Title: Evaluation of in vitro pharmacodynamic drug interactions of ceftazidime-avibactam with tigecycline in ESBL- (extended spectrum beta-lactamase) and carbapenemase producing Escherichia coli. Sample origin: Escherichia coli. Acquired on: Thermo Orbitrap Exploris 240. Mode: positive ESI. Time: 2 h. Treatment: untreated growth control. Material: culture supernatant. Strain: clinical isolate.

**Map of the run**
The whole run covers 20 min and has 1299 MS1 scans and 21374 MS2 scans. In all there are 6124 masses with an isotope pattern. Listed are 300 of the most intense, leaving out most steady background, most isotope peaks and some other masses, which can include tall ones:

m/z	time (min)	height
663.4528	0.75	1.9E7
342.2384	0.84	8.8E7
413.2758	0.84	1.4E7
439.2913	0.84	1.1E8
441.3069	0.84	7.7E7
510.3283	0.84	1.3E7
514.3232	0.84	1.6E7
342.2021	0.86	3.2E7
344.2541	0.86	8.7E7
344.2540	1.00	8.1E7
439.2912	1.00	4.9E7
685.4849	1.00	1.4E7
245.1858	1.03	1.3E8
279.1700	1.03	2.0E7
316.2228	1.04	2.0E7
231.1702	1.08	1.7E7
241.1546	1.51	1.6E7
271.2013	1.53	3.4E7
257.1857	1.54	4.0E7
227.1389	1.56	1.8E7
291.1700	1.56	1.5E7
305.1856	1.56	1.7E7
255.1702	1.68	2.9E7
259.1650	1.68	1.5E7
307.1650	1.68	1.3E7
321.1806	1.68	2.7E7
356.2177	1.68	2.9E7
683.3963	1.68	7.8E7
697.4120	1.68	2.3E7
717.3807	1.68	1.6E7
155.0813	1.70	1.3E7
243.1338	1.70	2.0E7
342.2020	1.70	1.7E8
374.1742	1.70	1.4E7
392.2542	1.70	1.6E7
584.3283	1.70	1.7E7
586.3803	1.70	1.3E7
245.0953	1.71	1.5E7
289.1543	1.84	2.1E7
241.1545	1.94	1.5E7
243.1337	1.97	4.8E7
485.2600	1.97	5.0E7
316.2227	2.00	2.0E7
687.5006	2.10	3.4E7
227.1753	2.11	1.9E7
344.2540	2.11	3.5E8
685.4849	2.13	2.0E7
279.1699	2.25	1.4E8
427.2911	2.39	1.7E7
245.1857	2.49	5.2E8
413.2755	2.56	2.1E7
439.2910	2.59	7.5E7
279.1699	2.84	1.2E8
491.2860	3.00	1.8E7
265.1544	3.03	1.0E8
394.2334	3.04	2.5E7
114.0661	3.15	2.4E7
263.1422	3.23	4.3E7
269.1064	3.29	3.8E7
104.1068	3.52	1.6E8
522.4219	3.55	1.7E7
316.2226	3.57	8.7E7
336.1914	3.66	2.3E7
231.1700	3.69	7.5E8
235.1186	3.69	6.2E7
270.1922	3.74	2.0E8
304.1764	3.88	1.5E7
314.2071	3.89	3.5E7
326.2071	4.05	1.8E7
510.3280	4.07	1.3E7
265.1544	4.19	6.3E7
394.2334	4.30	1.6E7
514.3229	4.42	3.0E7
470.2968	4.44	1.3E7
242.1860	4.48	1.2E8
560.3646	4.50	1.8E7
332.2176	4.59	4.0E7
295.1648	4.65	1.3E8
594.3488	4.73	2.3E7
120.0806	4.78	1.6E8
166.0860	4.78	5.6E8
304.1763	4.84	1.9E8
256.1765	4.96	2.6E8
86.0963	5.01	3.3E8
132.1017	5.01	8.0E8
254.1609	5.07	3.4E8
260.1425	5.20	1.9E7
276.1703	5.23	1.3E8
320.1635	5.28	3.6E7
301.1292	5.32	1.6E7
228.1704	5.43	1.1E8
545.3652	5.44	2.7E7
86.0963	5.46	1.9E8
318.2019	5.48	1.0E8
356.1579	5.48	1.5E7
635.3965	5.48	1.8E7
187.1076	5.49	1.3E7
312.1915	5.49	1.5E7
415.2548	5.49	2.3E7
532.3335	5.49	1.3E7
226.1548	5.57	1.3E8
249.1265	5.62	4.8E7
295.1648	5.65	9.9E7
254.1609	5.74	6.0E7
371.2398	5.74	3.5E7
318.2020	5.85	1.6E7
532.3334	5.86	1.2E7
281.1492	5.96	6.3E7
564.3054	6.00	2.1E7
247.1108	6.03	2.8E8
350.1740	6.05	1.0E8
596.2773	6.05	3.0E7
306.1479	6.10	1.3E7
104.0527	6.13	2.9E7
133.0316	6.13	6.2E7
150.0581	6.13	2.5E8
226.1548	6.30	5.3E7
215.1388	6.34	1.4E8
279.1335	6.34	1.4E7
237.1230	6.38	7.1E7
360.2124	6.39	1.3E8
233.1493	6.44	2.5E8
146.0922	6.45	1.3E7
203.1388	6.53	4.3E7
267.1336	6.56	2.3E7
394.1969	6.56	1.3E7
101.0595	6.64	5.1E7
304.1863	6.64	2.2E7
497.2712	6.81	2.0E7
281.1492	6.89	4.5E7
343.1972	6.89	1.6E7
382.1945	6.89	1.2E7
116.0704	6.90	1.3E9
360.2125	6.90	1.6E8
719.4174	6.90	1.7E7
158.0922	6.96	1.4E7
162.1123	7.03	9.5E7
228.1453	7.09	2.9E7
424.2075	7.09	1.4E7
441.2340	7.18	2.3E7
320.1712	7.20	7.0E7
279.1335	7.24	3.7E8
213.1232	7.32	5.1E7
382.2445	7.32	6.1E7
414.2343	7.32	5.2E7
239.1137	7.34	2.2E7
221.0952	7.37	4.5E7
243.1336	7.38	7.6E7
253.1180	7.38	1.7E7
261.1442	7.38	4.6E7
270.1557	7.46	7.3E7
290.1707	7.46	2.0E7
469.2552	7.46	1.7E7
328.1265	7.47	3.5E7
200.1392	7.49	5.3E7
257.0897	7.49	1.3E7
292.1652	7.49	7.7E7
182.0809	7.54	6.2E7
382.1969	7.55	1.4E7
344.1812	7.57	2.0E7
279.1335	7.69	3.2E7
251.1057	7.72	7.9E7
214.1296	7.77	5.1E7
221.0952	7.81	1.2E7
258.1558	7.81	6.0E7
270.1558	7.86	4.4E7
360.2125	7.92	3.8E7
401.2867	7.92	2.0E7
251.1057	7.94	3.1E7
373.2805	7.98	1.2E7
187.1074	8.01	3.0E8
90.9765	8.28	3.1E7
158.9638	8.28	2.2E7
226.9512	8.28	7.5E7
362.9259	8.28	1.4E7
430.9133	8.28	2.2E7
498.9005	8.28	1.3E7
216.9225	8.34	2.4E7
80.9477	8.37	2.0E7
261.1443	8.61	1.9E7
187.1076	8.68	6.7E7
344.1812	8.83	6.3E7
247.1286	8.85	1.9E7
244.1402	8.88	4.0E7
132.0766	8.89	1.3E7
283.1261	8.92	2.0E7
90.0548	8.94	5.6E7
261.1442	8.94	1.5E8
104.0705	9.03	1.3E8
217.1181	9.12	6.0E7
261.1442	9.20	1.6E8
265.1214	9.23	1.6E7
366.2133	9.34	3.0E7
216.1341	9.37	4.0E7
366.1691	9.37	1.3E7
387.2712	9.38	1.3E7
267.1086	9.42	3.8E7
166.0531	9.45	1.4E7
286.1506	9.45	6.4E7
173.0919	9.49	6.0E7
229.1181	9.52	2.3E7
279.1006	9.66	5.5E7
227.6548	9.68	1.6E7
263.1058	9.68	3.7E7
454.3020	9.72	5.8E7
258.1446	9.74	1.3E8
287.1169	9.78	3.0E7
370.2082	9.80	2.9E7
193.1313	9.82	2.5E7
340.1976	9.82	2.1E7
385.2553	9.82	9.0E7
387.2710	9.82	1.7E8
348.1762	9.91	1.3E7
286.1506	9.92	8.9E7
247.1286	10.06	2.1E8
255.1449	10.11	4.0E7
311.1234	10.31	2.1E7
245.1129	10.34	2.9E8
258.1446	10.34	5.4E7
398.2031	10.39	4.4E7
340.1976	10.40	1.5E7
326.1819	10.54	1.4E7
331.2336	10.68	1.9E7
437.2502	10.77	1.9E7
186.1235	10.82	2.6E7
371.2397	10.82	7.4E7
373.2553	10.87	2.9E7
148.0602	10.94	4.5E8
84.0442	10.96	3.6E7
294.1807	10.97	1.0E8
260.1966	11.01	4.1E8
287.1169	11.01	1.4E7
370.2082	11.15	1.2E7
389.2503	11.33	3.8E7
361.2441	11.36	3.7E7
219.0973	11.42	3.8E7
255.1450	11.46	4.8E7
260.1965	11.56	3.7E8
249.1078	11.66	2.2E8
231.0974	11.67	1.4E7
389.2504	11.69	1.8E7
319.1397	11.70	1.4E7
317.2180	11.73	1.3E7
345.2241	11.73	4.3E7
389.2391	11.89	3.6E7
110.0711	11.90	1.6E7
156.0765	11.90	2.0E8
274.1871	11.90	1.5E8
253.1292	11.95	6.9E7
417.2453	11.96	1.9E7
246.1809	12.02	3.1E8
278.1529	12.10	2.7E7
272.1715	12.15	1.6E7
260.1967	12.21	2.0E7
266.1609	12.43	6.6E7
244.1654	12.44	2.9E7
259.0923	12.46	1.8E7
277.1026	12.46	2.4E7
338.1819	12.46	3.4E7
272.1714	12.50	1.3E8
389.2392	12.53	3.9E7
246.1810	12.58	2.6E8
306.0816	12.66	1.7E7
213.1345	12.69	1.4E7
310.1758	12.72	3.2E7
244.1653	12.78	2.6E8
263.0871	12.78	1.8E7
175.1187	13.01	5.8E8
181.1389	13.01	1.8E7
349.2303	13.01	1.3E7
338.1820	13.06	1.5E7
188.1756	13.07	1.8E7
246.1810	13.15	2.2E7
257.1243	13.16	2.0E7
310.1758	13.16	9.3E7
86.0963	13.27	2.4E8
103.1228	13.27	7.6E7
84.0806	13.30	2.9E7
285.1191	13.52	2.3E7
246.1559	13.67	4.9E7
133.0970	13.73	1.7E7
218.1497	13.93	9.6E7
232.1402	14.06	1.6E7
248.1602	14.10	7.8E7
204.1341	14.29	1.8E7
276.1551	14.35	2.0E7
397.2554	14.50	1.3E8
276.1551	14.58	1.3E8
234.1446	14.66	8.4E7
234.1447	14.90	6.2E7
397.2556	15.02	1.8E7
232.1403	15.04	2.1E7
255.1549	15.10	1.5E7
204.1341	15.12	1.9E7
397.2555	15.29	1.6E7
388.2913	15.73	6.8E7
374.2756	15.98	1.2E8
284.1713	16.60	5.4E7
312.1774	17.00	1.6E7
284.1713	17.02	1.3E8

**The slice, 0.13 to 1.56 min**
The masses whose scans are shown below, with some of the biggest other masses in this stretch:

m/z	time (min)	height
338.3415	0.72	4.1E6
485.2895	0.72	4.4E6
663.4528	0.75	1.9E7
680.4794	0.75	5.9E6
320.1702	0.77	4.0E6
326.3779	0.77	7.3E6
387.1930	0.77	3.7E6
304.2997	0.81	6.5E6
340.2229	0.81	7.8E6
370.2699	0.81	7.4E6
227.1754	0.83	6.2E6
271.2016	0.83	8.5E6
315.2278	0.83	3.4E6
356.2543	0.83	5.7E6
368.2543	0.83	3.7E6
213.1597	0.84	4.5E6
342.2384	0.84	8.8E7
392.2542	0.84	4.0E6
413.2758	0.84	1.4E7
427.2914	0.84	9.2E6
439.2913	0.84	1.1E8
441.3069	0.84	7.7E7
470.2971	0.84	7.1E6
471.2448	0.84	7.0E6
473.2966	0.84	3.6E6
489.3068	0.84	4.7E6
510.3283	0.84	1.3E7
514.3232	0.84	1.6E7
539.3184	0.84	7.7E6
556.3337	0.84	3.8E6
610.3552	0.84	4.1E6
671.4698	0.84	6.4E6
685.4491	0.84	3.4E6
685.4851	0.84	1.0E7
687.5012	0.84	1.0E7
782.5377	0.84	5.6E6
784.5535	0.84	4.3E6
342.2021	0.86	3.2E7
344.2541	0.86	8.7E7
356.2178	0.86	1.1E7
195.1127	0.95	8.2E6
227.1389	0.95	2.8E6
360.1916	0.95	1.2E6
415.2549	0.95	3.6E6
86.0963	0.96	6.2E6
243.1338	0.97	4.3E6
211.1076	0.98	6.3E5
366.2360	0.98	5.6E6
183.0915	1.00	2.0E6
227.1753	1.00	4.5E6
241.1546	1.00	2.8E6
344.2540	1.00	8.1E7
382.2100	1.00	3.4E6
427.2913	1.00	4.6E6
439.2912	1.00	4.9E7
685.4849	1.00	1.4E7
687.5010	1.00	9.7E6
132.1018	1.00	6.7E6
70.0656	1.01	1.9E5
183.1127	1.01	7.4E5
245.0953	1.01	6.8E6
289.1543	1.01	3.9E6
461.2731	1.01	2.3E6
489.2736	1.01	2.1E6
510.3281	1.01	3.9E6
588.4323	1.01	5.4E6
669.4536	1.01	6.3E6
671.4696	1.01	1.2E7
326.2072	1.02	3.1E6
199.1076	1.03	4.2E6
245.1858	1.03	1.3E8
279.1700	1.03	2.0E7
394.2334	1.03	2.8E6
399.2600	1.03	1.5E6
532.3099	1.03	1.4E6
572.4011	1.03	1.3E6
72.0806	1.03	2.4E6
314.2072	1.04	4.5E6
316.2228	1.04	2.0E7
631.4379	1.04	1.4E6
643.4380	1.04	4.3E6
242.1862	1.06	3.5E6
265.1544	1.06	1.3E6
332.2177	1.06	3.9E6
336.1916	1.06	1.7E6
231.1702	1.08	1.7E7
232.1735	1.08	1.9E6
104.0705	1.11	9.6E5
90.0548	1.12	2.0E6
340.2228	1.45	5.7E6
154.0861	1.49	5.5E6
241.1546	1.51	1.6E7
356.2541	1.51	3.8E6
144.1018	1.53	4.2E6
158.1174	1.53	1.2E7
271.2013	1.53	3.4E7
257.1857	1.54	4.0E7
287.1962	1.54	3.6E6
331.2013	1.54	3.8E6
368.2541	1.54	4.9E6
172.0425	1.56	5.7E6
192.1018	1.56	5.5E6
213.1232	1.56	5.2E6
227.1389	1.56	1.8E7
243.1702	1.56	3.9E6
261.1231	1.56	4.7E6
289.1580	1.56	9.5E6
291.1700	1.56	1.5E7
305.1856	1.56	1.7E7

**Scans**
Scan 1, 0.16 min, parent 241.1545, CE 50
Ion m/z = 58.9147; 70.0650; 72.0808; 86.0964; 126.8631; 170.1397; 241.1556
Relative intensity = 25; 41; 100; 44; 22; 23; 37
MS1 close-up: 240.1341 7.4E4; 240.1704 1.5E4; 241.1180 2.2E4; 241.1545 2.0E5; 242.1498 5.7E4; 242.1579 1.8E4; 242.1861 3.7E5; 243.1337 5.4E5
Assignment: Ion formula C12H21N2O3+; adduct and structure open. (p = 0.99)

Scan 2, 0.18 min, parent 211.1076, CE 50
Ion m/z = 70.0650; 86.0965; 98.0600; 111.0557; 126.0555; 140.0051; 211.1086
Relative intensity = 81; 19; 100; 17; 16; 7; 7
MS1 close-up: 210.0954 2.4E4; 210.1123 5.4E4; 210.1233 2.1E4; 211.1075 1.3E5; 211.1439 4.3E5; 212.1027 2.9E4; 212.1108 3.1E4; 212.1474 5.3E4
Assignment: Peaks explained: 98.0600 C5H8NO+, 70.0650 C4H8N+. Ion formula C10H15N2O3+; adduct and structure open. (p = 0.99).
Structure candidates for C10H14N2O3 [M+H]+, most likely first:
Cyclic-Pro-hyp, O=C1C2CC(O)CN2C(=O)C2CCCN12, p=11%
something else, p=89%

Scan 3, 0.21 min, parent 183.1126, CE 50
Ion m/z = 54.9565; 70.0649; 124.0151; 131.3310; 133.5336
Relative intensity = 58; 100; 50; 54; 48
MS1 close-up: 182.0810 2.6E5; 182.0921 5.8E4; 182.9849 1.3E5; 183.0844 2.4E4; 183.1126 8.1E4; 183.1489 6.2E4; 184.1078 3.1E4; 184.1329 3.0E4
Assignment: C9H15N2O2+; most likely C9H14N2O2 as [M+H]+. No structure assigned. Some main peaks are unassigned, so the spectrum may be mixed. The spectrum may be mixed.

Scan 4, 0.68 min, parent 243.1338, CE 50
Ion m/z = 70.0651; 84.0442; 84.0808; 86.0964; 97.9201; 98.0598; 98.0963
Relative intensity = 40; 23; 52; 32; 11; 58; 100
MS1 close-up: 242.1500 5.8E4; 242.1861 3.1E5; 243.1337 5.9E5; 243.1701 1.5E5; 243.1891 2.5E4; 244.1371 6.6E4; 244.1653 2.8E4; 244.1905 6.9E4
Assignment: Peaks explained: 98.0963 C6H12N+, 98.0598 C5H8NO+, 84.0808 C5H10N+, 70.0651 C4H8N+. Ion formula C11H19N2O4+; adduct and structure open. (p = 0.99)

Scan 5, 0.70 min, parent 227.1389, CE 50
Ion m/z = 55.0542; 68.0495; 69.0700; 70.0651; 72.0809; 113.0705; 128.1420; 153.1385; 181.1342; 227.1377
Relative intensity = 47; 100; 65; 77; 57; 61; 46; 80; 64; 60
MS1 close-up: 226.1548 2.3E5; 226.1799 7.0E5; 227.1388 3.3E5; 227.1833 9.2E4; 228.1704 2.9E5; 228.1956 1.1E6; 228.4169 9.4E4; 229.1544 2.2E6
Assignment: Peaks explained: 181.1342 C10H17N2O+, 153.1385 C9H17N2+, 113.0705 C5H9N2O+, 70.0651 C4H8N+, 69.0700 C5H9+, 68.0495 C4H6N+. C11H19N2O3+; most likely C11H18N2O3 as [M+H]+. No structure assigned. (p = 0.79)

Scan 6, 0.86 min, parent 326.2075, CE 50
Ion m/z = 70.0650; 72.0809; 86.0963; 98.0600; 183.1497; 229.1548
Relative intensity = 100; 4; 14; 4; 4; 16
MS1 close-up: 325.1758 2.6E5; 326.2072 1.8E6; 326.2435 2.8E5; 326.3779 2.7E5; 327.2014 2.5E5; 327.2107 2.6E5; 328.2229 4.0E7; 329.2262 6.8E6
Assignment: Fragment formulas: 229.1548 C11H21N2O3+, 86.0963 C5H12N+, 70.0650 C4H8N+. C16H28N3O4+; most likely C16H27N3O4 as [M+H]+. No structure assigned. (p = 0.99).
Structure candidates for C16H27N3O4 [M+H]+, most likely first:
Pro-Ile-Pro, CCC(C)C(NC(=O)C1CCCN1)C(=O)N1CCCC1C(=O)O, p=15%
Ile-Pro-Pro, CCC(C)C(N)C(=O)N1CCCC1C(=O)N1CCCC1C(=O)O, p=8%
Pro-Leu-Pro, CC(C)CC(NC(=O)C1CCCN1)C(=O)N1CCCC1C(=O)O, p=7%
something else, p=70%

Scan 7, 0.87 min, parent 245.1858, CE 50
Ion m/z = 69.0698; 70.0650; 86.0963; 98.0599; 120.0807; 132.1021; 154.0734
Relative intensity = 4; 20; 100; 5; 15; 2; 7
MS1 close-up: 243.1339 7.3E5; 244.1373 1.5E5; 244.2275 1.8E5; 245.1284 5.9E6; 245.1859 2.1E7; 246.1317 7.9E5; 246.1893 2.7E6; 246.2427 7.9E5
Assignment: Peaks explained: 86.0963 C5H12N+, 70.0650 C4H8N+. Ion formula C12H25N2O3+; adduct and structure open. (p = 1.00) Likely class: Carboxylic acids and derivatives.

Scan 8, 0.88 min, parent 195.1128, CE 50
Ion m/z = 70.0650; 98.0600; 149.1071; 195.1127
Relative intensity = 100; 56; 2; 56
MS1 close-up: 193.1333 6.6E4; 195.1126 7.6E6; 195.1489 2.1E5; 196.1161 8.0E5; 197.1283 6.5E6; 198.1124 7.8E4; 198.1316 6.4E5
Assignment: Fragments: 98.0600 C5H8NO+, 70.0650 C4H8N+. Ion formula C10H15N2O2+; adduct and structure open. (p = 1.00)

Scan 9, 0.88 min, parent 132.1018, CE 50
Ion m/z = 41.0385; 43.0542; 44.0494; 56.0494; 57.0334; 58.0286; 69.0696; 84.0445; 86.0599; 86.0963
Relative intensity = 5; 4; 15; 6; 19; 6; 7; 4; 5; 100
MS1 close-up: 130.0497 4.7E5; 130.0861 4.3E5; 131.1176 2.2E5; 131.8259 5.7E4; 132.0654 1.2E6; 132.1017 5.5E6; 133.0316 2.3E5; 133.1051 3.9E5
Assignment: Peaks explained: 86.0963 C5H12N+, 69.0696 C5H9+, 44.0494 C2H6N+, 43.0542 C3H7+, 41.0385 C3H5+. Tentative: Leucine (C6H13NO2, [M+H]+), CC(C)CC(N)C(=O)O, or a close isomer. Alternative with the same formula: Norleucine (CCCCC(N)C(=O)O). Class: Carboxylic acids and derivatives.

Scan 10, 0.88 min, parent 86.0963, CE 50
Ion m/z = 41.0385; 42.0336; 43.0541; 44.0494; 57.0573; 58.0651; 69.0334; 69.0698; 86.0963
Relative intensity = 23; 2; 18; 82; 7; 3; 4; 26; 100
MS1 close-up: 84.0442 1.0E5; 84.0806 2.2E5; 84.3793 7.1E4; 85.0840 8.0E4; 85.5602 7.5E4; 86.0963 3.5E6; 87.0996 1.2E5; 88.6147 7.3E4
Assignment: Peaks explained: 69.0698 C5H9+, 44.0494 C2H6N+, 41.0385 C3H5+. Ion formula C5H12N+; adduct and structure open. Possibly formed in the source. (p = 1.00)

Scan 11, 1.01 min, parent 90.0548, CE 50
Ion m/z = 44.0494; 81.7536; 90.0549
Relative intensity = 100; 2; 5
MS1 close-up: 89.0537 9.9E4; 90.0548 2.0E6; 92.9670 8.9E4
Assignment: Mass differences fit CH2O2 to 44.0494. C3H8NO2+; most likely C3H7NO2 as [M+H]+. No structure assigned. (p = 0.92). Likely class: Carboxylic acids and derivatives. A better scan would help confirm this.
Structure candidates for C3H7NO2 [M+H]+, most likely first:
Alanine, CC(N)C(=O)O, p=46%
Sarcosine, CNCC(=O)O, p=12%
something else, p=42%

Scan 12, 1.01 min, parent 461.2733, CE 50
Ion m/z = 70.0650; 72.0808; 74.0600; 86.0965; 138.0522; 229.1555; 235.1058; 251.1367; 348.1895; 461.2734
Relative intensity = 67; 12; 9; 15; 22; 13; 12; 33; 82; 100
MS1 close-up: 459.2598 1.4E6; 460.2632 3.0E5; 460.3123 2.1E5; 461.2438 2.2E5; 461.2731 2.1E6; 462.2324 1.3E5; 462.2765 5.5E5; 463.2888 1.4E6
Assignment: Fragment formulas: 348.1895 C16H27N3NaO4+, 251.1367 C11H20N2NaO3+, 138.0522 C5H9NNaO2+, 70.0650 C4H8N+. C22H38N4NaO5+; most likely C22H38N4O5 as [M+Na]+. No structure assigned. (p = 0.85).
Structure candidates for C22H38N4O5 [M+Na]+, most likely first:
CC(C)CC(N)C(=O)N1CCCC1C(=O)N1CCCC1C(=O)NC(CC(C)C)C(=O)O, p=5%
CCC(C)C(N)C(=O)N1CCCC1C(=O)N1CCCC1C(=O)NC(C(=O)O)C(C)CC (in silico), p=4%
CCC(C)C(N)C(=O)N1CCCC1C(=O)N1CCCC1C(=O)NC(CC(C)C)C(=O)O (in silico), p=4%
something else, p=87%

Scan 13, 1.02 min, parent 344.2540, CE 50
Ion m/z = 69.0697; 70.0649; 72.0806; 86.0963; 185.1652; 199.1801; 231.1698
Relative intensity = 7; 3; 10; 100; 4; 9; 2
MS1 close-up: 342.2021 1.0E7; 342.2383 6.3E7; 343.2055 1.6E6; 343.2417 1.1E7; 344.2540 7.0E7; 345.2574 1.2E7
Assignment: C17H34N3O4+; most likely C17H33N3O4 as [M+H]+. No structure assigned. (p = 0.98).
Structure candidates for C17H33N3O4 [M+H]+, most likely first:
Ile-Ile-Val, CCC(C)C(N)C(=O)NC(C(=O)NC(C(=O)O)C(C)C)C(C)CC, p=18%
Leu-Ile-Val, CCC(C)C(NC(=O)C(N)CC(C)C)C(=O)NC(C(=O)O)C(C)C, p=7%
Ile-Leu-Val, CCC(C)C(N)C(=O)NC(CC(C)C)C(=O)NC(C(=O)O)C(C)C, p=7%
Leu-Leu-Val, CC(C)CC(N)C(=O)NC(CC(C)C)C(=O)NC(C(=O)O)C(C)C, p=5%
something else, p=63%

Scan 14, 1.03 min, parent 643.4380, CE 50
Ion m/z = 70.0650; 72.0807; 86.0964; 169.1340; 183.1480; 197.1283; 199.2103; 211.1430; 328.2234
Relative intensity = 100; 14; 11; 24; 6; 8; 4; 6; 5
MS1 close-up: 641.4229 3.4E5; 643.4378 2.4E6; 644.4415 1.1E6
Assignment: Peaks explained: 169.1340 C9H17N2O+, 86.0964 C5H12N+, 72.0807 C4H10N+, 70.0650 C4H8N+. Tentative composition C31H59N6O8+. (p = 0.57)

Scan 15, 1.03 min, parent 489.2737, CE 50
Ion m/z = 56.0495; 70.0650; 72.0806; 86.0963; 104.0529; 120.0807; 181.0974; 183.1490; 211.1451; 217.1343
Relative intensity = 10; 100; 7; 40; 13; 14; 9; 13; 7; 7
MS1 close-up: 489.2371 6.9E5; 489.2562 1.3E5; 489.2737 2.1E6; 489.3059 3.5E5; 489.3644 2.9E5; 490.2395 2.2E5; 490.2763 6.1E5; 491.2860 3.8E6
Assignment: Fragments with one fitting formula: 120.0807 C8H10N+, 86.0963 C5H12N+, 72.0806 C4H10N+, 70.0650 C4H8N+, 56.0495 C3H6N+. Often a marker: 86.0963 (leucine or isoleucine immonium), 70.0650 (proline immonium); isomers are possible. No confident formula. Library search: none.

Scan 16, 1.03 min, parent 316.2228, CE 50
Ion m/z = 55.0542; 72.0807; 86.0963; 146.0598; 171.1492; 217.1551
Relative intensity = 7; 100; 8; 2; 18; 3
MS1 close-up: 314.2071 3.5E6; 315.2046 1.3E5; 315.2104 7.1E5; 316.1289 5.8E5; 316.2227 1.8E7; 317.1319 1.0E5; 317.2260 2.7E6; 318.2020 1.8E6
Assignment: Assigned product ions: 171.1492 C9H19N2O+, 72.0807 C4H10N+. Likely CC(C)C(N)C(=O)NC(C(=O)NC(C(=O)O)C(C)C)C(C)C or a close isomer (C15H29N3O4, [M+H]+). (p = 0.77) Likely class: Polypeptides.

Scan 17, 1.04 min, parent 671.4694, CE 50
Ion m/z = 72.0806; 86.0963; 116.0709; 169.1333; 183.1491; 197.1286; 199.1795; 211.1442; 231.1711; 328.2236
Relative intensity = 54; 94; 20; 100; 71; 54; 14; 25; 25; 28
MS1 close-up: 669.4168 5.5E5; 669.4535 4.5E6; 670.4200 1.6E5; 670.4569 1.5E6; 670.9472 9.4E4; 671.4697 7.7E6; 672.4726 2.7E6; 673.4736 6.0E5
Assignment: Fragments with one fitting formula: 169.1333 C9H17N2O+, 116.0709 C5H10NO2+, 86.0963 C5H12N+, 72.0806 C4H10N+. Often a marker: 86.0963 (leucine or isoleucine immonium); isomers are possible. Tentative formulas, best first: C33H63N6O8+ 0.37. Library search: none.

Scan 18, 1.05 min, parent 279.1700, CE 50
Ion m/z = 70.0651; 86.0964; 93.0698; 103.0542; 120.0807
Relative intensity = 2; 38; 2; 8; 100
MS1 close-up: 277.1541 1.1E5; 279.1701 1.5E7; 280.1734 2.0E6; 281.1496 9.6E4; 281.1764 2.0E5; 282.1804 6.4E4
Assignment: Assigned product ions: 120.0807 C8H10N+, 103.0542 C8H7+, 86.0964 C5H12N+. [M+H]+ of C15H22N2O3; a weak lead is H-Phe-Leu-OH, CC(C)CC(NC(=O)C(N)Cc1ccccc1)C(=O)O or something close to it. (p = 0.54)

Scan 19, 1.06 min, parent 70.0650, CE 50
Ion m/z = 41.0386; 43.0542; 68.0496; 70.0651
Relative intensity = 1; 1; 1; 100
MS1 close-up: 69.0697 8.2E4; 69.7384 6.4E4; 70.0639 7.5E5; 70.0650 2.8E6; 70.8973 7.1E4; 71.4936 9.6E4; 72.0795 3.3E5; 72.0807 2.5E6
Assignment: Elutes with scan 12, whose fragments include this mass, so it may be a piece formed before the scan. Going by this scan only: Mass differences fit HCN to 43.0542. Ion formula C4H8N+; adduct and structure open. (p = 0.99)

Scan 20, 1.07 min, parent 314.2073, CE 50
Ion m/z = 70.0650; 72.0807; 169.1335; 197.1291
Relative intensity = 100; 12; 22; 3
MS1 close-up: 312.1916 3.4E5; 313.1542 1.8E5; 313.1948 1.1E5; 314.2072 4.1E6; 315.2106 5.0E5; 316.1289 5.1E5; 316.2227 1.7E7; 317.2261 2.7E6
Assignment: Assigned ions: 169.1335 C9H17N2O+, 72.0807 C4H10N+, 70.0650 C4H8N+. [M+H]+ of C15H27N3O4; a weak lead is Pro-Val-Val, CC(C)C(NC(=O)C(NC(=O)C1CCCN1)C(C)C)C(=O)O or something close to it. (p = 0.67)

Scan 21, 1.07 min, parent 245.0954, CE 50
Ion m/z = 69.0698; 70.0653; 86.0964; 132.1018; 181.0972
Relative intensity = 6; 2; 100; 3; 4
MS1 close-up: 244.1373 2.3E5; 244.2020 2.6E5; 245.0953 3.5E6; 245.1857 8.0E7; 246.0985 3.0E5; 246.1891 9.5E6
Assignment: Assigned product ions: 86.0964 C5H12N+, 69.0698 C5H9+. C10H17N2O3S+; most likely C10H16N2O3S as [M+H]+. No structure assigned. (p = 0.76) Likely class: Carboxylic acids and derivatives. The spectrum may be mixed.
Structure candidates for C10H16N2O3S [M+H]+, most likely first:
Cyclo(L-Pro-OMet), C[S+]([O-])CCC1NC(=O)C2CCCN2C1=O, p=15%
something else, p=85%

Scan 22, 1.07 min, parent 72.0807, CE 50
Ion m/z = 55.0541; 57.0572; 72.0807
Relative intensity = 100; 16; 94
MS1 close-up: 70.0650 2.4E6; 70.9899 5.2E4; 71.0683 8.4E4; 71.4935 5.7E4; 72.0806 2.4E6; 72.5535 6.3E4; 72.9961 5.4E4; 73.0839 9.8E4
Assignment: Mass differences fit NH3 to 55.0541. Ion formula C4H10N+; adduct and structure open. Possibly formed in the source. (p = 1.00)

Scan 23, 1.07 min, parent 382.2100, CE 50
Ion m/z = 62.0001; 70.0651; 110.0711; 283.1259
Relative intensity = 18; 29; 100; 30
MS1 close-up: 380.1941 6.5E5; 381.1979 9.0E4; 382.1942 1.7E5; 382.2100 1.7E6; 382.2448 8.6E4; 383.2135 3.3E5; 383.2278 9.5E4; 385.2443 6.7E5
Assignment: Elutes with scan 13, and together they fit one molecule, C17H33N3O4, as [M+H]+ there and [M+K]+ here. [M+K]+ of C17H33N3O4; a weak lead is Leu-Ile-Val, CCC(C)C(NC(=O)C(N)CC(C)C)C(=O)NC(C(=O)O)C(C)C or something close to it. This ion alone may not settle the call. (p = 0.51)

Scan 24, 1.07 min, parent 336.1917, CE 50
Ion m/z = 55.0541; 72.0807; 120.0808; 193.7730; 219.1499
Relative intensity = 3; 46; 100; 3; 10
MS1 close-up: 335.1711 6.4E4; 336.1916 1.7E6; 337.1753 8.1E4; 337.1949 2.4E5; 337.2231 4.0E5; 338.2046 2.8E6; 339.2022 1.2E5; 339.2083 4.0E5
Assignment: Assigned ions: 120.0808 C8H10N+, 72.0807 C4H10N+. C17H26N3O4+; most likely C17H25N3O4 as [M+H]+. No structure assigned. (p = 1.00)

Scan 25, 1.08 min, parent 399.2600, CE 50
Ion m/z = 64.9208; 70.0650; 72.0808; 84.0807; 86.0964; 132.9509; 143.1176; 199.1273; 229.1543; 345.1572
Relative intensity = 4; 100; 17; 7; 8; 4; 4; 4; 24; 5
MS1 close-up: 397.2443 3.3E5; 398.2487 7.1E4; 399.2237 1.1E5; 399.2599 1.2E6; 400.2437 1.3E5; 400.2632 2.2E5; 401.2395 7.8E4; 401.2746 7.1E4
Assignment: Fragment formulas: 229.1543 C11H21N2O3+, 70.0650 C4H8N+. [M+H]+ of C19H34N4O5; a weak lead is CCC(C)C(NC(=O)C1CCCN1C(=O)C(NC(=O)C(C)N)C(C)C)C(=O)O or something close to it. (p = 0.52).
Structure candidates for C19H34N4O5 [M+H]+, most likely first:
CCC(C)C(NC(=O)C1CCCN1C(=O)C(NC(=O)C(C)N)C(C)C)C(=O)O, p=19%
CC(C)CC(NC(=O)C1CCCN1C(=O)C(NC(=O)C(C)N)C(C)C)C(=O)O (in silico), p=3%
something else, p=78%

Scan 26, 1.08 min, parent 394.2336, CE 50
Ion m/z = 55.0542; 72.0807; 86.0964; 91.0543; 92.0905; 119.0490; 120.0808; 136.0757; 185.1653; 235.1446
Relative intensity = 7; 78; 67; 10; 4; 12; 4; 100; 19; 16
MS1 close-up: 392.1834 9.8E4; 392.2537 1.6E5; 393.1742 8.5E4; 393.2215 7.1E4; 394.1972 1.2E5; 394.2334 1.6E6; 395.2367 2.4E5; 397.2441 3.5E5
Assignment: Peaks explained: 185.1653 C10H21N2O+, 136.0757 C8H10NO+, 86.0964 C5H12N+, 72.0807 C4H10N+. [M+H]+ of C20H31N3O5; a weak lead is Tyr-Val-Leu, CC(C)CC(NC(=O)C(NC(=O)C(N)Cc1ccc(O)cc1)C(C)C)C(=O)O or something close to it. (p = 0.52).
Structure candidates for C20H31N3O5 [M+H]+, most likely first:
Tyr-Val-Leu, CC(C)CC(NC(=O)C(NC(=O)C(N)Cc1ccc(O)cc1)C(C)C)C(=O)O, p=25%
Tyr-Val-Ile, CCC(C)C(NC(=O)C(NC(=O)C(N)Cc1ccc(O)cc1)C(C)C)C(=O)O, p=7%
something else, p=68%

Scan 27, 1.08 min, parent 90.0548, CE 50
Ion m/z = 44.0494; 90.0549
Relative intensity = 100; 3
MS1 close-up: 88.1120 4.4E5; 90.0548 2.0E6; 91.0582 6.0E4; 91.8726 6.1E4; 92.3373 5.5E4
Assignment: Mass differences fit CH2O2 to 44.0494. C3H8NO2+; most likely C3H7NO2 as [M+H]+. No structure assigned. A better scan would help confirm this. (p = 0.78).
Structure candidates for C3H7NO2 [M+H]+, most likely first:
Alanine, CC(N)C(=O)O, p=31%
beta-Alanine, NCCC(=O)O, p=3%
Sarcosine, CNCC(=O)O, p=3%
something else, p=63%

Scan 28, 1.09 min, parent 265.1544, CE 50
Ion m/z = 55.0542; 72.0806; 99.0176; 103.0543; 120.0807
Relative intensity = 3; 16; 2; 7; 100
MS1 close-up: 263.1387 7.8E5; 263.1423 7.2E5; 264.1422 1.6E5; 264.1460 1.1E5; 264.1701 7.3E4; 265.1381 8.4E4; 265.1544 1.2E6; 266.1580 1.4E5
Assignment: Assigned product ions: 120.0807 C8H10N+, 72.0806 C4H10N+. Likely Phenylalanylvaline, CC(C)C(NC(=O)C(N)Cc1ccccc1)C(=O)O or a close isomer (C14H20N2O3, [M+H]+). (p = 0.79) Likely class: Carboxylic acids and derivatives.

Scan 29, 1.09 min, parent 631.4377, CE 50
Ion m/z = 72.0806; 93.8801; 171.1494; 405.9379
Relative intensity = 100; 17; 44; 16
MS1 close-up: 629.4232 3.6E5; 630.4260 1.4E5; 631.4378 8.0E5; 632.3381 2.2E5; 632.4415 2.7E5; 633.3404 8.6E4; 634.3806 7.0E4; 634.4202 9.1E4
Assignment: Comes out with scan 16, and together they fit one molecule, C15H29N3O4, as [M+H]+ there and [2M+H]+ here. So this ion is probably C30H59N6O8+.

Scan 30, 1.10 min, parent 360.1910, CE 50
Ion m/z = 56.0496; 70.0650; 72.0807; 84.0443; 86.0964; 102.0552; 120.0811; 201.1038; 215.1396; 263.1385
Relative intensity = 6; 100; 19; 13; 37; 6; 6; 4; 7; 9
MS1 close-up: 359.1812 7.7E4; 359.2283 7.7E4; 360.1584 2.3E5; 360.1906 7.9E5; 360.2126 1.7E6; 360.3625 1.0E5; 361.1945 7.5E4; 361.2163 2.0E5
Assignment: Assigned ions: 86.0964 C5H12N+, 70.0650 C4H8N+. Likely Pro-Pro-Phe, O=C(O)C(Cc1ccccc1)NC(=O)C1CCCN1C(=O)C1CCCN1 or a close isomer (C19H25N3O4, [M+H]+). (p = 0.70) Likely class: Polypeptides. The spectrum may be mixed.

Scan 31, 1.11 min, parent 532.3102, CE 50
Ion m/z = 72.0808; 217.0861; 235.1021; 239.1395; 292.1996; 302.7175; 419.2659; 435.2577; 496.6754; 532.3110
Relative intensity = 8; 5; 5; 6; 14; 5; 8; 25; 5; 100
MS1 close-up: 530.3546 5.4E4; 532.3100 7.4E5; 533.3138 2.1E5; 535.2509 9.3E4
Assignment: C25H43N5NaO6+; most likely C25H43N5O6 as [M+Na]+. No structure assigned. (p = 0.83). Likely class: Polypeptides. A better scan would help confirm this.
Structure candidates for C25H43N5O6 [M+Na]+, most likely first:
CC(C)C(N)C(=O)NC(C(=O)NC(C(=O)N1CCCC1C(=O)N1CCCC1C(=O)O)C(C)C)C(C)C, p=10%
CC(C)CC(N)C(=O)NC(C)C(=O)NC(CC(C)C)C(=O)N1CCCC1C(=O)N1CCCC1C(=O)O, p=6%
CCC(C)C(NC(=O)C(C)N)C(=O)NC(CC(C)C)C(=O)N1CCCC1C(=O)N1CCCC1C(=O)O, p=3%
something else, p=81%

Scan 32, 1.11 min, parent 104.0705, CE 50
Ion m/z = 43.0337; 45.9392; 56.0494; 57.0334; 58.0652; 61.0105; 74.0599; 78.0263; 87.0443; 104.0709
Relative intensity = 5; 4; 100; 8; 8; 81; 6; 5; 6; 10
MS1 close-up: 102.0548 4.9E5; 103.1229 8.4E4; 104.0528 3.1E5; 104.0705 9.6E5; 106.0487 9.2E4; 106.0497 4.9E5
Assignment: Fragment formulas: 87.0443 C4H7O2+, 74.0599 C3H8NO+, 58.0652 C3H8N+, 57.0334 C3H5O+, 56.0494 C3H6N+. C4H10NO2+; most likely C4H9NO2 as [M+H]+. No structure assigned. (p = 0.86).
Structure candidates for C4H9NO2 [M+H]+, most likely first:
(3-aminooxetan-3-yl)methanol, NC1(CO)COC1, p=11%
something else, p=89%

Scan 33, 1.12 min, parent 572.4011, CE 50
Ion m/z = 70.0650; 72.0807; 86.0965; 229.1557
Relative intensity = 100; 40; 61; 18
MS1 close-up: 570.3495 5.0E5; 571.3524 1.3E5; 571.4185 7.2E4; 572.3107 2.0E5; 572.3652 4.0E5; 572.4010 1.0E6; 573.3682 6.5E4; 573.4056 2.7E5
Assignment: Tentative composition C28H54N5O7+. This spectrum alone may not be enough to confirm it. (p = 0.83)

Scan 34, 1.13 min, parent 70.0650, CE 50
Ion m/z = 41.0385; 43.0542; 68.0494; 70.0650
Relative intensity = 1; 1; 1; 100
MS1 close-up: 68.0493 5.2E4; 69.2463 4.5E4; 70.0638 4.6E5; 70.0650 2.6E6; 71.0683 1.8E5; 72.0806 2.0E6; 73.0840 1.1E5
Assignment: Comes out with scan 23, whose fragments include this mass, so it may be a piece formed before the scan. Going by this scan only: Mass differences fit HCN to 43.0542. Assigned product ions: 43.0542 C3H7+, 41.0385 C3H5+. Ion formula C4H8N+; adduct and structure open. Possibly formed in the source. (p = 0.99)

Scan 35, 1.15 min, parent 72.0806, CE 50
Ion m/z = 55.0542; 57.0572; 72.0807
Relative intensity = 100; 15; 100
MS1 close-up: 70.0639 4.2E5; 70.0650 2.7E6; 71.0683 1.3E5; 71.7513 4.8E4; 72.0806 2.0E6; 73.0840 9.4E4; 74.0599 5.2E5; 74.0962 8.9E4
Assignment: Mass differences fit NH3 to 55.0542. Ion formula C4H10N+; adduct and structure open. Possibly formed in the source. (p = 1.00)

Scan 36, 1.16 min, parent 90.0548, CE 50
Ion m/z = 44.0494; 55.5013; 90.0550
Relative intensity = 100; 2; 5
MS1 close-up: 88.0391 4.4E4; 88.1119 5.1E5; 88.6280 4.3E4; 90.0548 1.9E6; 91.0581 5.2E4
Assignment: Mass differences fit CH2O2 to 44.0494. C3H8NO2+; most likely C3H7NO2 as [M+H]+. No structure assigned. A better scan would help confirm this. (p = 0.71).
Structure candidates for C3H7NO2 [M+H]+, most likely first:
Alanine, CC(N)C(=O)O, p=31%
Sarcosine, CNCC(=O)O, p=3%
beta-Alanine, NCCC(=O)O, p=3%
something else, p=63%

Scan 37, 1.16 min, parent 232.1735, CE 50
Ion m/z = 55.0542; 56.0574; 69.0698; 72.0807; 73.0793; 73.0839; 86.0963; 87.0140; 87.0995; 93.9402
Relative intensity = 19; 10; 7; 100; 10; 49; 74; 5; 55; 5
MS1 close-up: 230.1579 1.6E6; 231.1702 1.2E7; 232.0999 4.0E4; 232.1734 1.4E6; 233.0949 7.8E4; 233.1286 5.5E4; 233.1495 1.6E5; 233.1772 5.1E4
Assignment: [M+H]+ of C11H22N2O3; a weak lead is ValylIsoleucine, CCC(C)C(NC(=O)C(N)C(C)C)C(=O)O or something close to it. (p = 0.51) Likely class: Carboxylic acids and derivatives. What was isolated is the M+1 isotope of that ion.

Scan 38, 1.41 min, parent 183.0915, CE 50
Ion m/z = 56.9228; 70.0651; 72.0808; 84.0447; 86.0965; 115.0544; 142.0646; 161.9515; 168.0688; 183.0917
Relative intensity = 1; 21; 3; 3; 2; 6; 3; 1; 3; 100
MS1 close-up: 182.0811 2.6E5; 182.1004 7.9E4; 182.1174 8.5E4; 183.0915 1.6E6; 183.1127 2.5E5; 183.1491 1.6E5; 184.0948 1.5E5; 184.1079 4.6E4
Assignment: Peaks explained: 142.0646 C10H8N+, 115.0544 C9H7+. Ion formula C12H11N2+; adduct and structure open.

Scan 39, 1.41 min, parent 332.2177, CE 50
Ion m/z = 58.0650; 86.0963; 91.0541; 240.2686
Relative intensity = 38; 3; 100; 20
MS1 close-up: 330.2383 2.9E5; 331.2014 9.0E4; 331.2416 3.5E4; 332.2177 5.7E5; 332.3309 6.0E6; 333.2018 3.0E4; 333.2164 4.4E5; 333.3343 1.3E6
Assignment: Tentative composition C15H30N3O5+. This ion alone may not settle the call. (p = 0.54) The spectrum may be mixed.

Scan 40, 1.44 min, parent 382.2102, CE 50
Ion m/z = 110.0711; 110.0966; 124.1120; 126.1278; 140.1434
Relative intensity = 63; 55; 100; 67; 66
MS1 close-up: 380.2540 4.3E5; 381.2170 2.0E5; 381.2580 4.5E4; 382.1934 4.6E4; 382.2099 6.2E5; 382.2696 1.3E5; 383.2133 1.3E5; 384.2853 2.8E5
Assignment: This mass peaks at the same time as that of scan 13, and together they fit one molecule, C17H33N3O4, as [M+H]+ there and [M+K]+ here. [M+K]+ of C17H33N3O4; a weak lead is Leu-Ile-Val, CCC(C)C(NC(=O)C(N)CC(C)C)C(=O)NC(C(=O)O)C(C)C or something close to it. This ion alone may not settle the call. (p = 0.51)

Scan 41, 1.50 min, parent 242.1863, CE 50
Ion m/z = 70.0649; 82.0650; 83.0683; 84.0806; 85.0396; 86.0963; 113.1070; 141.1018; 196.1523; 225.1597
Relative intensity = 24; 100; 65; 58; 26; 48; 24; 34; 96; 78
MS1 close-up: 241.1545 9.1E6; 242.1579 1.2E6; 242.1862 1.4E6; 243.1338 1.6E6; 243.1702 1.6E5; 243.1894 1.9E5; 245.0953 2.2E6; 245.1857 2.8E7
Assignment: Mass differences fit NH3 to 225.1597. Fragments: 225.1597 C12H21N2O2+, 86.0963 C5H12N+, 84.0806 C5H10N+, 82.0650 C5H8N+. Tentative composition C12H24N3O2+. (p = 0.54).
Structure candidates for C12H23N3O2 [M+H]+, most likely first:
3-(4-aminobutyl)-6-(2-methylpropyl)piperazine-2,5-dione, CC(C)CC1NC(=O)C(CCCCN)NC1=O, p=18%
3-(4-aminobutyl)-6-[(2S)-butan-2-yl]piperazine-2,5-dione, CCC(C)C1NC(=O)C(CCCCN)NC1=O (in silico), p=3%
something else, p=79%

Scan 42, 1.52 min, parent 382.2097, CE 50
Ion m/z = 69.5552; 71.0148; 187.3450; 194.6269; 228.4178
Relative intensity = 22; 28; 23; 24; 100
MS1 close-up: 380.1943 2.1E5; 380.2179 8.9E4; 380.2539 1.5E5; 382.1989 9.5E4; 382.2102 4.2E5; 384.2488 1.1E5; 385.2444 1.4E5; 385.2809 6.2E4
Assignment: This mass peaks at the same time as that of scan 13, and the two masses fit one molecule, C17H33N3O4, as [M+H]+ there and [M+K]+ here. That would make the ion C17H33KN3O4+.

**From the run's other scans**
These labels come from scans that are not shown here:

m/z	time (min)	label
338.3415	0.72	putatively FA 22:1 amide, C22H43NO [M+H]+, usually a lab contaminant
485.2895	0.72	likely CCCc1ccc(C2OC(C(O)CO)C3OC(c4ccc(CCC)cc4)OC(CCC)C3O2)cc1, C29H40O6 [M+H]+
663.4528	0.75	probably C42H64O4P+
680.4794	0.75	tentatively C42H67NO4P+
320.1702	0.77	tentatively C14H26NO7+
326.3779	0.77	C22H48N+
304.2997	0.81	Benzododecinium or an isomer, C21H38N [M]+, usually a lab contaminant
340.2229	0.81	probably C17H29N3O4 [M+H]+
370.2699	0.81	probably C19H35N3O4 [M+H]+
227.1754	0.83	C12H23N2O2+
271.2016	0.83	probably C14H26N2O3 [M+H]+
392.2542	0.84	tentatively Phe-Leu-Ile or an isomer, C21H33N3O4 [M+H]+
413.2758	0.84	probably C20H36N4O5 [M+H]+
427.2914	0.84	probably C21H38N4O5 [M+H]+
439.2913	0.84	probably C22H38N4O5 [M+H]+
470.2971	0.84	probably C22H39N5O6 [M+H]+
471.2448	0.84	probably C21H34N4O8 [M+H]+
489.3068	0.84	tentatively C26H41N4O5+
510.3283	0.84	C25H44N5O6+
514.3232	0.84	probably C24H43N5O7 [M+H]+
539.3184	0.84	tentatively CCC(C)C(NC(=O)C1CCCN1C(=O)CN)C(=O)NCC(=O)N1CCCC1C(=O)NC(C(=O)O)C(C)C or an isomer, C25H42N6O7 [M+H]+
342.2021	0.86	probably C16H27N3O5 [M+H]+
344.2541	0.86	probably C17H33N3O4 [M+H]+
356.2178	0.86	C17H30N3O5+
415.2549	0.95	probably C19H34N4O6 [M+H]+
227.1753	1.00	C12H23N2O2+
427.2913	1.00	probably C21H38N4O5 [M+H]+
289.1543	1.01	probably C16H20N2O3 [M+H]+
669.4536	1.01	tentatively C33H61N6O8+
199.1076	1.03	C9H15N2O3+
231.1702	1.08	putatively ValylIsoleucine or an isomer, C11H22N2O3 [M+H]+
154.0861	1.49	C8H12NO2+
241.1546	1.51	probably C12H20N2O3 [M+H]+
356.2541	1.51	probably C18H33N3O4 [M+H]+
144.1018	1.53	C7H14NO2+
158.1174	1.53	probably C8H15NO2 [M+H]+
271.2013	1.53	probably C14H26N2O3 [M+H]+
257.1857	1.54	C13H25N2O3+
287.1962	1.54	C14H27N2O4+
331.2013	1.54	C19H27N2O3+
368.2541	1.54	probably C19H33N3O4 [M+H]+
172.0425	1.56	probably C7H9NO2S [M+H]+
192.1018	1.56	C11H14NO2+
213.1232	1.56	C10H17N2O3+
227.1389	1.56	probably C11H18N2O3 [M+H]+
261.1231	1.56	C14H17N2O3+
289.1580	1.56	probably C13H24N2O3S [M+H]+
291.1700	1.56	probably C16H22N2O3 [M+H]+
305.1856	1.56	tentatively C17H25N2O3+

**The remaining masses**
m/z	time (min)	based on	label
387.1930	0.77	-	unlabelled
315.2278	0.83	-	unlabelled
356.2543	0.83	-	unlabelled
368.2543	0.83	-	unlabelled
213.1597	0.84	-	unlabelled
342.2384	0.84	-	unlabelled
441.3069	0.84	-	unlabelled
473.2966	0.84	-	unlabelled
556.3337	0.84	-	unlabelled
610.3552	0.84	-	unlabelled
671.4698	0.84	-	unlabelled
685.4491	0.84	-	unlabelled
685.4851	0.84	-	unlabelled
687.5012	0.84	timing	probably [2M+H]+ of the molecule that gives 344.2541 (C17H33N3O4)
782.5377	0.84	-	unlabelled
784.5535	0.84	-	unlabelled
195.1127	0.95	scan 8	C10H15N2O2+
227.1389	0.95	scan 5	probably C11H18N2O3 [M+H]+
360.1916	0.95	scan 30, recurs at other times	likely Pro-Pro-Phe or an isomer, C19H25N3O4 [M+H]+ (the spectrum may be mixed) (perhaps background, or a peak's tail)
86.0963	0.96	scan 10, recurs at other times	C5H12N+ (perhaps background, or a peak's tail)
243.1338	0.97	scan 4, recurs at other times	C11H19N2O4+ (perhaps background, or a peak's tail)
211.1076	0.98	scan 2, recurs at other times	C10H15N2O3+ (perhaps background, or a peak's tail)
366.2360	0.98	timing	probably [M+Na]+ of the molecule that gives 382.2100 (tentatively Leu-Ile-Val or an isomer)
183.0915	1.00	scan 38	probably C12H11N2+
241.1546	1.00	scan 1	C12H21N2O3+
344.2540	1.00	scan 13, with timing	probably [M+H]+ of the molecule that gives 382.2100 (tentatively Leu-Ile-Val or an isomer)
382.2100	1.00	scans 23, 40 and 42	tentatively Leu-Ile-Val or an isomer, C17H33N3O4 [M+K]+
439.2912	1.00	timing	probably [M+H]+ of the molecule that gives 461.2731 (C22H38N4O5)
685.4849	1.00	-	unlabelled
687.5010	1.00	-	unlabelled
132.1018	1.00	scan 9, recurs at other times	tentatively Leucine or an isomer, C6H13NO2 [M+H]+ (perhaps background, or a peak's tail)
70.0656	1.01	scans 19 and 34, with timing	C4H8N+, probably an in-source fragment of the molecule that gives 382.2100 (tentatively Leu-Ile-Val or an isomer)
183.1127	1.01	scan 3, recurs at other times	probably C9H14N2O2 [M+H]+ (the spectrum may be mixed) (perhaps background, or a peak's tail)
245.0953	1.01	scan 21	probably C10H16N2O3S [M+H]+ (the spectrum may be mixed)
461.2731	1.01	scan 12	probably C22H38N4O5 [M+Na]+
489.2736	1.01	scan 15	unlabelled
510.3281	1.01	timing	probably [M+H]+ of the molecule that gives 532.3099 (C25H43N5O6)
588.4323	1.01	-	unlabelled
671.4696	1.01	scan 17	unlabelled
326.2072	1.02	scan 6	probably C16H27N3O4 [M+H]+
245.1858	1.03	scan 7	C12H25N2O3+
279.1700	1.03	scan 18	tentatively H-Phe-Leu-OH or an isomer, C15H22N2O3 [M+H]+
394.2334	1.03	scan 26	tentatively Tyr-Val-Leu or an isomer, C20H31N3O5 [M+H]+
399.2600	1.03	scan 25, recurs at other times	tentatively CCC(C)C(NC(=O)C1CCCN1C(=O)C(NC(=O)C(C)N)C(C)C)C(=O)O or an isomer, C19H34N4O5 [M+H]+ (perhaps background, or a peak's tail)
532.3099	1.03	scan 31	probably C25H43N5O6 [M+Na]+
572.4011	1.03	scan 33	tentatively C28H54N5O7+
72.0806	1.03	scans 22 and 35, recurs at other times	C4H10N+ (perhaps background, or a peak's tail)
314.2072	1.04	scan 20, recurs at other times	tentatively Pro-Val-Val or an isomer, C15H27N3O4 [M+H]+ (perhaps background, or a peak's tail)
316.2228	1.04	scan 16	likely CC(C)C(N)C(=O)NC(C(=O)NC(C(=O)O)C(C)C)C(C)C or an isomer, C15H29N3O4 [M+H]+
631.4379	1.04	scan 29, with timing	probably [2M+H]+ of the molecule that gives 316.2228 (likely CC(C)C(N)C(=O)NC(C(=O)NC(C(=O)O)C(C)C)C(C)C or an isomer)
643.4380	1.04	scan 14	tentatively C31H59N6O8+
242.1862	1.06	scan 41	tentatively C12H24N3O2+
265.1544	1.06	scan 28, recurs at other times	likely Phenylalanylvaline or an isomer, C14H20N2O3 [M+H]+ (perhaps background, or a peak's tail)
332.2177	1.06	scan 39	tentatively C15H30N3O5+ (the spectrum may be mixed)
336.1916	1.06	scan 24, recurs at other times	probably C17H25N3O4 [M+H]+ (perhaps background, or a peak's tail)
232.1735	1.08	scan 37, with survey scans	probably an isotope peak of 231.1702
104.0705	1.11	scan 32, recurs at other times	probably C4H9NO2 [M+H]+ (perhaps background, or a peak's tail)
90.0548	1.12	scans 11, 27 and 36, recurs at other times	probably C3H7NO2 [M+H]+ (perhaps background, or a peak's tail)
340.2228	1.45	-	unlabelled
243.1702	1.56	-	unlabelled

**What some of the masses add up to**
- At 0.86 min, 2 masses probably come from one molecule, C17H33N3O4: 344.2541 [M+H]+ and 687.5012 [2M+H]+.
- At 1.00 min, 4 masses probably come from one molecule, tentatively Leu-Ile-Val or an isomer (C17H33N3O4): 382.2100 [M+K]+, 344.2540 [M+H]+, 366.2360 [M+Na]+ and 70.0656 fragment.
- At 1.01 min, 2 masses probably come from one molecule, C22H38N4O5: 461.2731 [M+Na]+ and 439.2912 [M+H]+.
- At 1.03 min, 2 masses probably come from one molecule, C25H43N5O6: 532.3099 [M+Na]+ and 510.3281 [M+H]+.
- At 1.04 min, 2 masses probably come from one molecule, likely CC(C)C(N)C(=O)NC(C(=O)NC(C(=O)O)C(C)C)C(C)C or an isomer (C15H29N3O4): 316.2228 [M+H]+ and 631.4379 [2M+H]+.